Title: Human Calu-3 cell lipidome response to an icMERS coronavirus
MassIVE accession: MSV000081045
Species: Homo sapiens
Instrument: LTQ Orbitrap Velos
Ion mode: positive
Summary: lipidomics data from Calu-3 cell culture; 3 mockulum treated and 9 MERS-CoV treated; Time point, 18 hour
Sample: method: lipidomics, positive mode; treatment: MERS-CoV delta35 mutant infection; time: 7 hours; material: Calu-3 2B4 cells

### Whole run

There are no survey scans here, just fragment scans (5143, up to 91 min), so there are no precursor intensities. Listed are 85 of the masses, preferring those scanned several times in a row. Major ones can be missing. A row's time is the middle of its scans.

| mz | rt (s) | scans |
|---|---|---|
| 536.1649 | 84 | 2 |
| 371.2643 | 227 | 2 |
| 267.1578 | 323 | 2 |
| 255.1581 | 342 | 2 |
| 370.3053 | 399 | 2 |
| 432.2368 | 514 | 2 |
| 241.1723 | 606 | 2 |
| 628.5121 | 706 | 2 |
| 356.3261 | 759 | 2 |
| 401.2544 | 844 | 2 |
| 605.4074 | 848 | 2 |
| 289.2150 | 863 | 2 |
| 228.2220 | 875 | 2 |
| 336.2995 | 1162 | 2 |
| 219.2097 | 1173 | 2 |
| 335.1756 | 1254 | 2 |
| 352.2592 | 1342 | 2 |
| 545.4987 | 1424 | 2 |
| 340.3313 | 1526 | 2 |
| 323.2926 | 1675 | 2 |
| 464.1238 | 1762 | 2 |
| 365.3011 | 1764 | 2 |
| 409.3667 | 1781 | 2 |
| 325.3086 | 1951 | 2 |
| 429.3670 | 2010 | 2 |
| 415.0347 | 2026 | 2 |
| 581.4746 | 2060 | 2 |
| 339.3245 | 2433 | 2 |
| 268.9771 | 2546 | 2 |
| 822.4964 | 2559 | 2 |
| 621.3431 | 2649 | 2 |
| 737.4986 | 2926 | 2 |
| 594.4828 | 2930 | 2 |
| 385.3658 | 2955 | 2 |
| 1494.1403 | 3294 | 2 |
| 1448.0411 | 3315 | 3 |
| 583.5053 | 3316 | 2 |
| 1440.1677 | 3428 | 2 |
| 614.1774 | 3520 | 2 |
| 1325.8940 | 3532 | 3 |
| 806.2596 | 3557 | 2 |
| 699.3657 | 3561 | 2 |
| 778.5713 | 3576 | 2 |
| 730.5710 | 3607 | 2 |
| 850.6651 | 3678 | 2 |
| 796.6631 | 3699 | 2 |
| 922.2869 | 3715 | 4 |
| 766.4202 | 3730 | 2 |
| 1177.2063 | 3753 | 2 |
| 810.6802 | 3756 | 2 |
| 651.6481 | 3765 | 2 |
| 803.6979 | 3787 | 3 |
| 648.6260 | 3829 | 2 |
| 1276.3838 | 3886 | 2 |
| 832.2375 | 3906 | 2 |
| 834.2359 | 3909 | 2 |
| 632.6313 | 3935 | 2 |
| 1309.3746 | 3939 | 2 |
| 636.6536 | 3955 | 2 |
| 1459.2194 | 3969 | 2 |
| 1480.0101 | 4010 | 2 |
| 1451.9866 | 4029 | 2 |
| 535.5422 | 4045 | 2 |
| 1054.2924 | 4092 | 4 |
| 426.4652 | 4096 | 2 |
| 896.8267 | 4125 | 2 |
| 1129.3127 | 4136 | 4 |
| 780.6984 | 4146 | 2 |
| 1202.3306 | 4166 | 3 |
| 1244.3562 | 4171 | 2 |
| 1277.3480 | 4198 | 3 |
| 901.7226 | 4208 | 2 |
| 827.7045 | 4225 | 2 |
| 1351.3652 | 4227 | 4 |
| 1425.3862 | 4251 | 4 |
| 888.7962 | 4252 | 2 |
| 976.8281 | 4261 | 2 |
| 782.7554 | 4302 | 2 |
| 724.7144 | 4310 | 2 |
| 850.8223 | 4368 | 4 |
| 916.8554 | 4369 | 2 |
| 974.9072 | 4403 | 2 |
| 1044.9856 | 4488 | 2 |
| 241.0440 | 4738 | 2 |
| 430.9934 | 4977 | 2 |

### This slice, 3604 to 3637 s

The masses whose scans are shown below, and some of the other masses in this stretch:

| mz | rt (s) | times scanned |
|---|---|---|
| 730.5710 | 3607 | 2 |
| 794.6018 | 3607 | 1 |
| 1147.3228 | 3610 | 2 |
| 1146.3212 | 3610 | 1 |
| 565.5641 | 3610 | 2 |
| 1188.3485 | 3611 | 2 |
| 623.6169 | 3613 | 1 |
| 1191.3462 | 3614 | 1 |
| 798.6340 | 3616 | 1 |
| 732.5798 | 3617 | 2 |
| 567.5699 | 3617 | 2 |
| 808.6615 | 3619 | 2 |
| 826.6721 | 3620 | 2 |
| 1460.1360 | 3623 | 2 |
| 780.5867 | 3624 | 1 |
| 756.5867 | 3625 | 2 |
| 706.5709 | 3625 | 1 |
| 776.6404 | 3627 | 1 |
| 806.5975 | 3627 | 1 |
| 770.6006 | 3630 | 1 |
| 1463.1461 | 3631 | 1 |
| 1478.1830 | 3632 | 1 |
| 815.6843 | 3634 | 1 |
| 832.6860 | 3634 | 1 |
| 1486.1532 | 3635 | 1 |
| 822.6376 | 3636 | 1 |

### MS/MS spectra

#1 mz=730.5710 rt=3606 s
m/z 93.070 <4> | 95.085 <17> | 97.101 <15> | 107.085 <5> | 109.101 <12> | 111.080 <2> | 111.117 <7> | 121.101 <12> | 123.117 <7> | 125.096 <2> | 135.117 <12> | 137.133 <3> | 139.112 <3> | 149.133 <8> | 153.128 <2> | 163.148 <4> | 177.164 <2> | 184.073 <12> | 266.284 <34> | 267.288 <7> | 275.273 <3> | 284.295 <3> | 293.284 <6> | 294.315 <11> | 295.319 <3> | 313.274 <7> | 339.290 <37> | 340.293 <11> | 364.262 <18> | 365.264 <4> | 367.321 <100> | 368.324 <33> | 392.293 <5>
Composition C41H81NO7P+; not identified further. Confidence 0.99. Class: Glycerophospholipids.
Peaks:
m/z 392.293 C20H43NO4P+
m/z 367.321 C23H43O3+
m/z 364.262 C18H39NO4P+
m/z 339.290 C21H39O3+
m/z 313.274 C19H37O3+
m/z 294.315 C20H40N+
m/z 293.284 C20H37O+
m/z 266.284 C18H36N+
m/z 184.073 C5H15NO4P+
m/z 163.148 C12H19+
m/z 149.133 C11H17+
m/z 135.117 C10H15+
m/z 123.117 C9H15+
m/z 121.101 C9H13+
m/z 111.117 C8H15+
m/z 109.101 C8H13+
m/z 107.085 C8H11+
m/z 97.101 C7H13+
m/z 95.085 C7H11+
m/z 93.070 C7H9+

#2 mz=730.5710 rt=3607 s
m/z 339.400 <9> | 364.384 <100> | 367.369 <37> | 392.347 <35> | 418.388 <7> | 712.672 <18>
Composition C41H81NO7P+; not identified further. A better scan would help confirm this. Some main peaks are unassigned, so the spectrum may be mixed.

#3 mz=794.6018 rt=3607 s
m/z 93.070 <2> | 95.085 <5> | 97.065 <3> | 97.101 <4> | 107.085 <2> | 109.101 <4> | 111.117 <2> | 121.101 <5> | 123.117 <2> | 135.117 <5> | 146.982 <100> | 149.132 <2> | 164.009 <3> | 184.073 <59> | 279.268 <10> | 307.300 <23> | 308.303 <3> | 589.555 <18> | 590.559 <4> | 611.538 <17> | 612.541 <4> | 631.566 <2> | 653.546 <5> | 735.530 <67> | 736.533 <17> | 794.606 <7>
Tentatively the lipid PC O-36:2 (C44H86NO7P, [M+Na]+). Confidence 0.66.
Peaks:
m/z 794.606 C44H86NNaO7P+ precursor
m/z 735.530 C41H77NaO7P+
m/z 307.300 C21H39O+
m/z 279.268 C19H35O+
m/z 146.982 C2H5NaO4P+
m/z 135.117 C10H15+
m/z 121.101 C9H13+
m/z 95.085 C7H11+

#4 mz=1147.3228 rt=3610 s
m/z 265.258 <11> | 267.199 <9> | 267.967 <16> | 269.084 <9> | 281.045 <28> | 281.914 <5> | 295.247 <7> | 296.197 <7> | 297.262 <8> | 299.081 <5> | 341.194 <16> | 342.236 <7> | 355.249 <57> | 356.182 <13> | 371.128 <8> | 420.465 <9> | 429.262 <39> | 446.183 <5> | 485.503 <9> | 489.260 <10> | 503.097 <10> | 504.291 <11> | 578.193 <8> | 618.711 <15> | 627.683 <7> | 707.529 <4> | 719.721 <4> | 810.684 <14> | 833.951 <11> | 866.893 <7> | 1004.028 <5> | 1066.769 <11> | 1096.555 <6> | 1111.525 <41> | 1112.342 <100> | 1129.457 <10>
Best ion formula, uncertain: C54H60NaO26+.

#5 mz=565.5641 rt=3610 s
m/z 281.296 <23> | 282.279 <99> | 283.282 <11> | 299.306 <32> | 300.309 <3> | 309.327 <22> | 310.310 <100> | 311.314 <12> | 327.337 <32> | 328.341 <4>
[M+H]+ of C36H72N2O2; probably N-[2-(hexadecanoylamino)ethyl]octadecanamide, CCCCCCCCCCCCCCCCCC(=O)NCCNC(=O)CCCCCCCCCCCCCCC or a near isomer. Confidence 0.73.
Peaks:
m/z 327.337 C20H43N2O+
m/z 310.310 C20H40NO+
m/z 309.327 C20H41N2+
m/z 299.306 C18H39N2O+
m/z 282.279 C18H36NO+
m/z 281.296 C18H37N2+

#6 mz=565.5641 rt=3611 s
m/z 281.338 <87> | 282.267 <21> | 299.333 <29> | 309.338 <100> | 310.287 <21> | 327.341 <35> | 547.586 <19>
Composition C36H73N2O2+; not identified further. A better scan would help confirm this.

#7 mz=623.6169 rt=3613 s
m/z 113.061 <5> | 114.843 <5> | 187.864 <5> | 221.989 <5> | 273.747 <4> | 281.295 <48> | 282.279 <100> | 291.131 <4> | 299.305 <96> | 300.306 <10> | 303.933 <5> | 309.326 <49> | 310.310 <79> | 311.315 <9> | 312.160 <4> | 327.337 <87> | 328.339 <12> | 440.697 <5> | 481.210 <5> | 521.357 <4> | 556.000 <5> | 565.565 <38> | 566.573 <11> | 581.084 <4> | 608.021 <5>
Best ion formula, uncertain: C38H79N4O2+. A better scan would help confirm this. Confidence 0.72.
Possible structures for C38H78N4O2 [M+H]+ (probability):
CCCCCCCCCCCCCCCC(=O)NCCNCCNCCNC(=O)CCCCCCCCCCCCCCC (27%)
none of these (73%)
Peaks:
m/z 565.565 C36H73N2O2+
m/z 327.337 C20H43N2O+
m/z 310.310 C20H40NO+
m/z 309.326 C20H41N2+
m/z 299.305 C18H39N2O+
m/z 282.279 C18H36NO+
m/z 281.295 C18H37N2+

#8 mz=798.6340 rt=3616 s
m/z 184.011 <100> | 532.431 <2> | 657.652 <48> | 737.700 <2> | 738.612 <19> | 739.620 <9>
Best ion formula, uncertain: C46H89NO7P+. A better scan would help confirm this. Some main peaks are unassigned, so the spectrum may be mixed.

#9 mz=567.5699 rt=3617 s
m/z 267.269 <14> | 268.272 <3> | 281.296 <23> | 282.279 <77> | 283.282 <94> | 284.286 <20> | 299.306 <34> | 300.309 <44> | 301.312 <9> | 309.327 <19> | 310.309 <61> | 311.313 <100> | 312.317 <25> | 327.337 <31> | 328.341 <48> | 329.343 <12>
Composition C36H73N2O2+; not identified further. What was isolated is the M+2 isotope of that ion.

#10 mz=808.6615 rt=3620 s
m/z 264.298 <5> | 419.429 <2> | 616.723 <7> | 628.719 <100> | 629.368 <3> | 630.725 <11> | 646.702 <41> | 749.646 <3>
Composition C48H90NO8+; not identified further. A better scan would help confirm this. Some main peaks are unassigned, so the spectrum may be mixed.

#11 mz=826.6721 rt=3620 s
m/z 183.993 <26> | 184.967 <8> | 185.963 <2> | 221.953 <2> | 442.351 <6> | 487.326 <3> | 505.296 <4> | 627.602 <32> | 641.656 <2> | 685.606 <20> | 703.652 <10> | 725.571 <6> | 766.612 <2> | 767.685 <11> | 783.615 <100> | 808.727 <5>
Best ion formula, uncertain: C48H92NO9+. A better scan would help confirm this.

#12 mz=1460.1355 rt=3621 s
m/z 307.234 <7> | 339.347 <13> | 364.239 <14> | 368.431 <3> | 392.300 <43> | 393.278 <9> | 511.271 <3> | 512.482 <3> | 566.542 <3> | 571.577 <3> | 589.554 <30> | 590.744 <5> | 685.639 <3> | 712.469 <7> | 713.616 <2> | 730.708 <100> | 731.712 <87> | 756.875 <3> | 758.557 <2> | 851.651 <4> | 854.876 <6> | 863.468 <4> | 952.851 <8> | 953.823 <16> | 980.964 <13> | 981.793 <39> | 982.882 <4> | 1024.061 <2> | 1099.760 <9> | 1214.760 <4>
Best ion formula, uncertain: C82H161N2O14P2+. Another ion of the same compound would help confirm this. Some main peaks are unassigned, so the spectrum may be mixed.

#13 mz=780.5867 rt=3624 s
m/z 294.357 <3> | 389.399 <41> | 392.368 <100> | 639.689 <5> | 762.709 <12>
Best ion formula, uncertain: C45H83NO7P+.

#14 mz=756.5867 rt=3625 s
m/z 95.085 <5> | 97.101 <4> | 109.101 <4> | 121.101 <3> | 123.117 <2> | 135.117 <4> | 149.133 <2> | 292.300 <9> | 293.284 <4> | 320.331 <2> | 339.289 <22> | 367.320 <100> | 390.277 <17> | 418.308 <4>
Composition C43H83NO7P+; not identified further. Confidence 0.99.
Peaks:
m/z 390.277 C20H41NO4P+
m/z 367.320 C23H43O3+
m/z 339.289 C21H39O3+
m/z 293.284 C20H37O+
m/z 292.300 C20H38N+
m/z 95.085 C7H11+

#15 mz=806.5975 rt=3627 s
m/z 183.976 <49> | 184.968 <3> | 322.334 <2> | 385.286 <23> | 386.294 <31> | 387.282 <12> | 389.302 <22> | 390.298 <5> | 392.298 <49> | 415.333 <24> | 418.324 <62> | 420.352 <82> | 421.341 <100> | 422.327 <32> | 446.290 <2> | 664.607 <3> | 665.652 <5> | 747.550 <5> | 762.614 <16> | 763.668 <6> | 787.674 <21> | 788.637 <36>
Best ion formula, uncertain: C47H83NO7P+. What was isolated is the M+2 isotope of that ion. Confidence 0.58.

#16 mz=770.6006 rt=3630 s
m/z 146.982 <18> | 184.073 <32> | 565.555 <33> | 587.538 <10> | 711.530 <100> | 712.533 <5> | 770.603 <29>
Best ion formula, uncertain: C42H86NNaO7P+. Confidence 0.81. Class: Glycerophospholipids.
Peaks:
m/z 770.603 C42H86NNaO7P+ precursor
m/z 711.530 C39H77NaO7P+
m/z 565.555 C37H73O3+
m/z 146.982 C2H5NaO4P+

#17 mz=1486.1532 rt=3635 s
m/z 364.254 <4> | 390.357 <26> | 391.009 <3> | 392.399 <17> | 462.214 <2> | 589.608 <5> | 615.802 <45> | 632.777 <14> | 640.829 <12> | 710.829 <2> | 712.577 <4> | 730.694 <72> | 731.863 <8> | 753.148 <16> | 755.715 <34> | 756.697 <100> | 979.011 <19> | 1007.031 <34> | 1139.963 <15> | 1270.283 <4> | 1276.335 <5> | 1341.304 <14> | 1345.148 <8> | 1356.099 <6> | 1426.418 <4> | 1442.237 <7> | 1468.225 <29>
Best ion formula, uncertain: C82H164N2NaO14P2+. Another ion of the same compound would help confirm this. Some main peaks are unassigned, so the spectrum may be mixed.

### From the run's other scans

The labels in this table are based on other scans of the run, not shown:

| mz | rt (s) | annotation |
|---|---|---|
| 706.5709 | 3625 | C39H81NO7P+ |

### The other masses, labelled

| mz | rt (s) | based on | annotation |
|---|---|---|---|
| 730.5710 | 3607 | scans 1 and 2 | C41H81NO7P+ |
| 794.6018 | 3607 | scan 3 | tentatively PC O-36:2, C44H86NO7P [M+Na]+ |
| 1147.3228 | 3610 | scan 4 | tentatively C54H60NaO26+ |
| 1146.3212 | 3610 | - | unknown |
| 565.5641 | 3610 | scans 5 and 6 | likely N-[2-(hexadecanoylamino)ethyl]octadecanamide or an isomer, C36H72N2O2 [M+H]+, usually a lab contaminant |
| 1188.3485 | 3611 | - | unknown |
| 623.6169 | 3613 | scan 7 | tentatively C38H79N4O2+ |
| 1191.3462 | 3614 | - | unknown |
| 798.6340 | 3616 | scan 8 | tentatively C46H89NO7P+ (the spectrum may be mixed) |
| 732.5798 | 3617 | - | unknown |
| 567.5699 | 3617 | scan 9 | perhaps an isotope peak of C36H73N2O2+ |
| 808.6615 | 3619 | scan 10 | probably C48H90NO8+ (the spectrum may be mixed) |
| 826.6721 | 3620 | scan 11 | tentatively C48H92NO9+ |
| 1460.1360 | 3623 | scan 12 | tentatively C82H161N2O14P2+ (the spectrum may be mixed) |
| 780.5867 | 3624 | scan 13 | tentatively C45H83NO7P+ |
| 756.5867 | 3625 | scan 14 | C43H83NO7P+ |
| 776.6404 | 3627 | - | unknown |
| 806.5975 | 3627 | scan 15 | perhaps an isotope peak of C47H83NO7P+ |
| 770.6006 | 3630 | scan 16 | tentatively C42H86NNaO7P+ |
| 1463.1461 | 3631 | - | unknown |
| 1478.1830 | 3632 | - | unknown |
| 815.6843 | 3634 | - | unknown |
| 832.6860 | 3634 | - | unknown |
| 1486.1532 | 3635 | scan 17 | tentatively C82H164N2NaO14P2+ (the spectrum may be mixed) |
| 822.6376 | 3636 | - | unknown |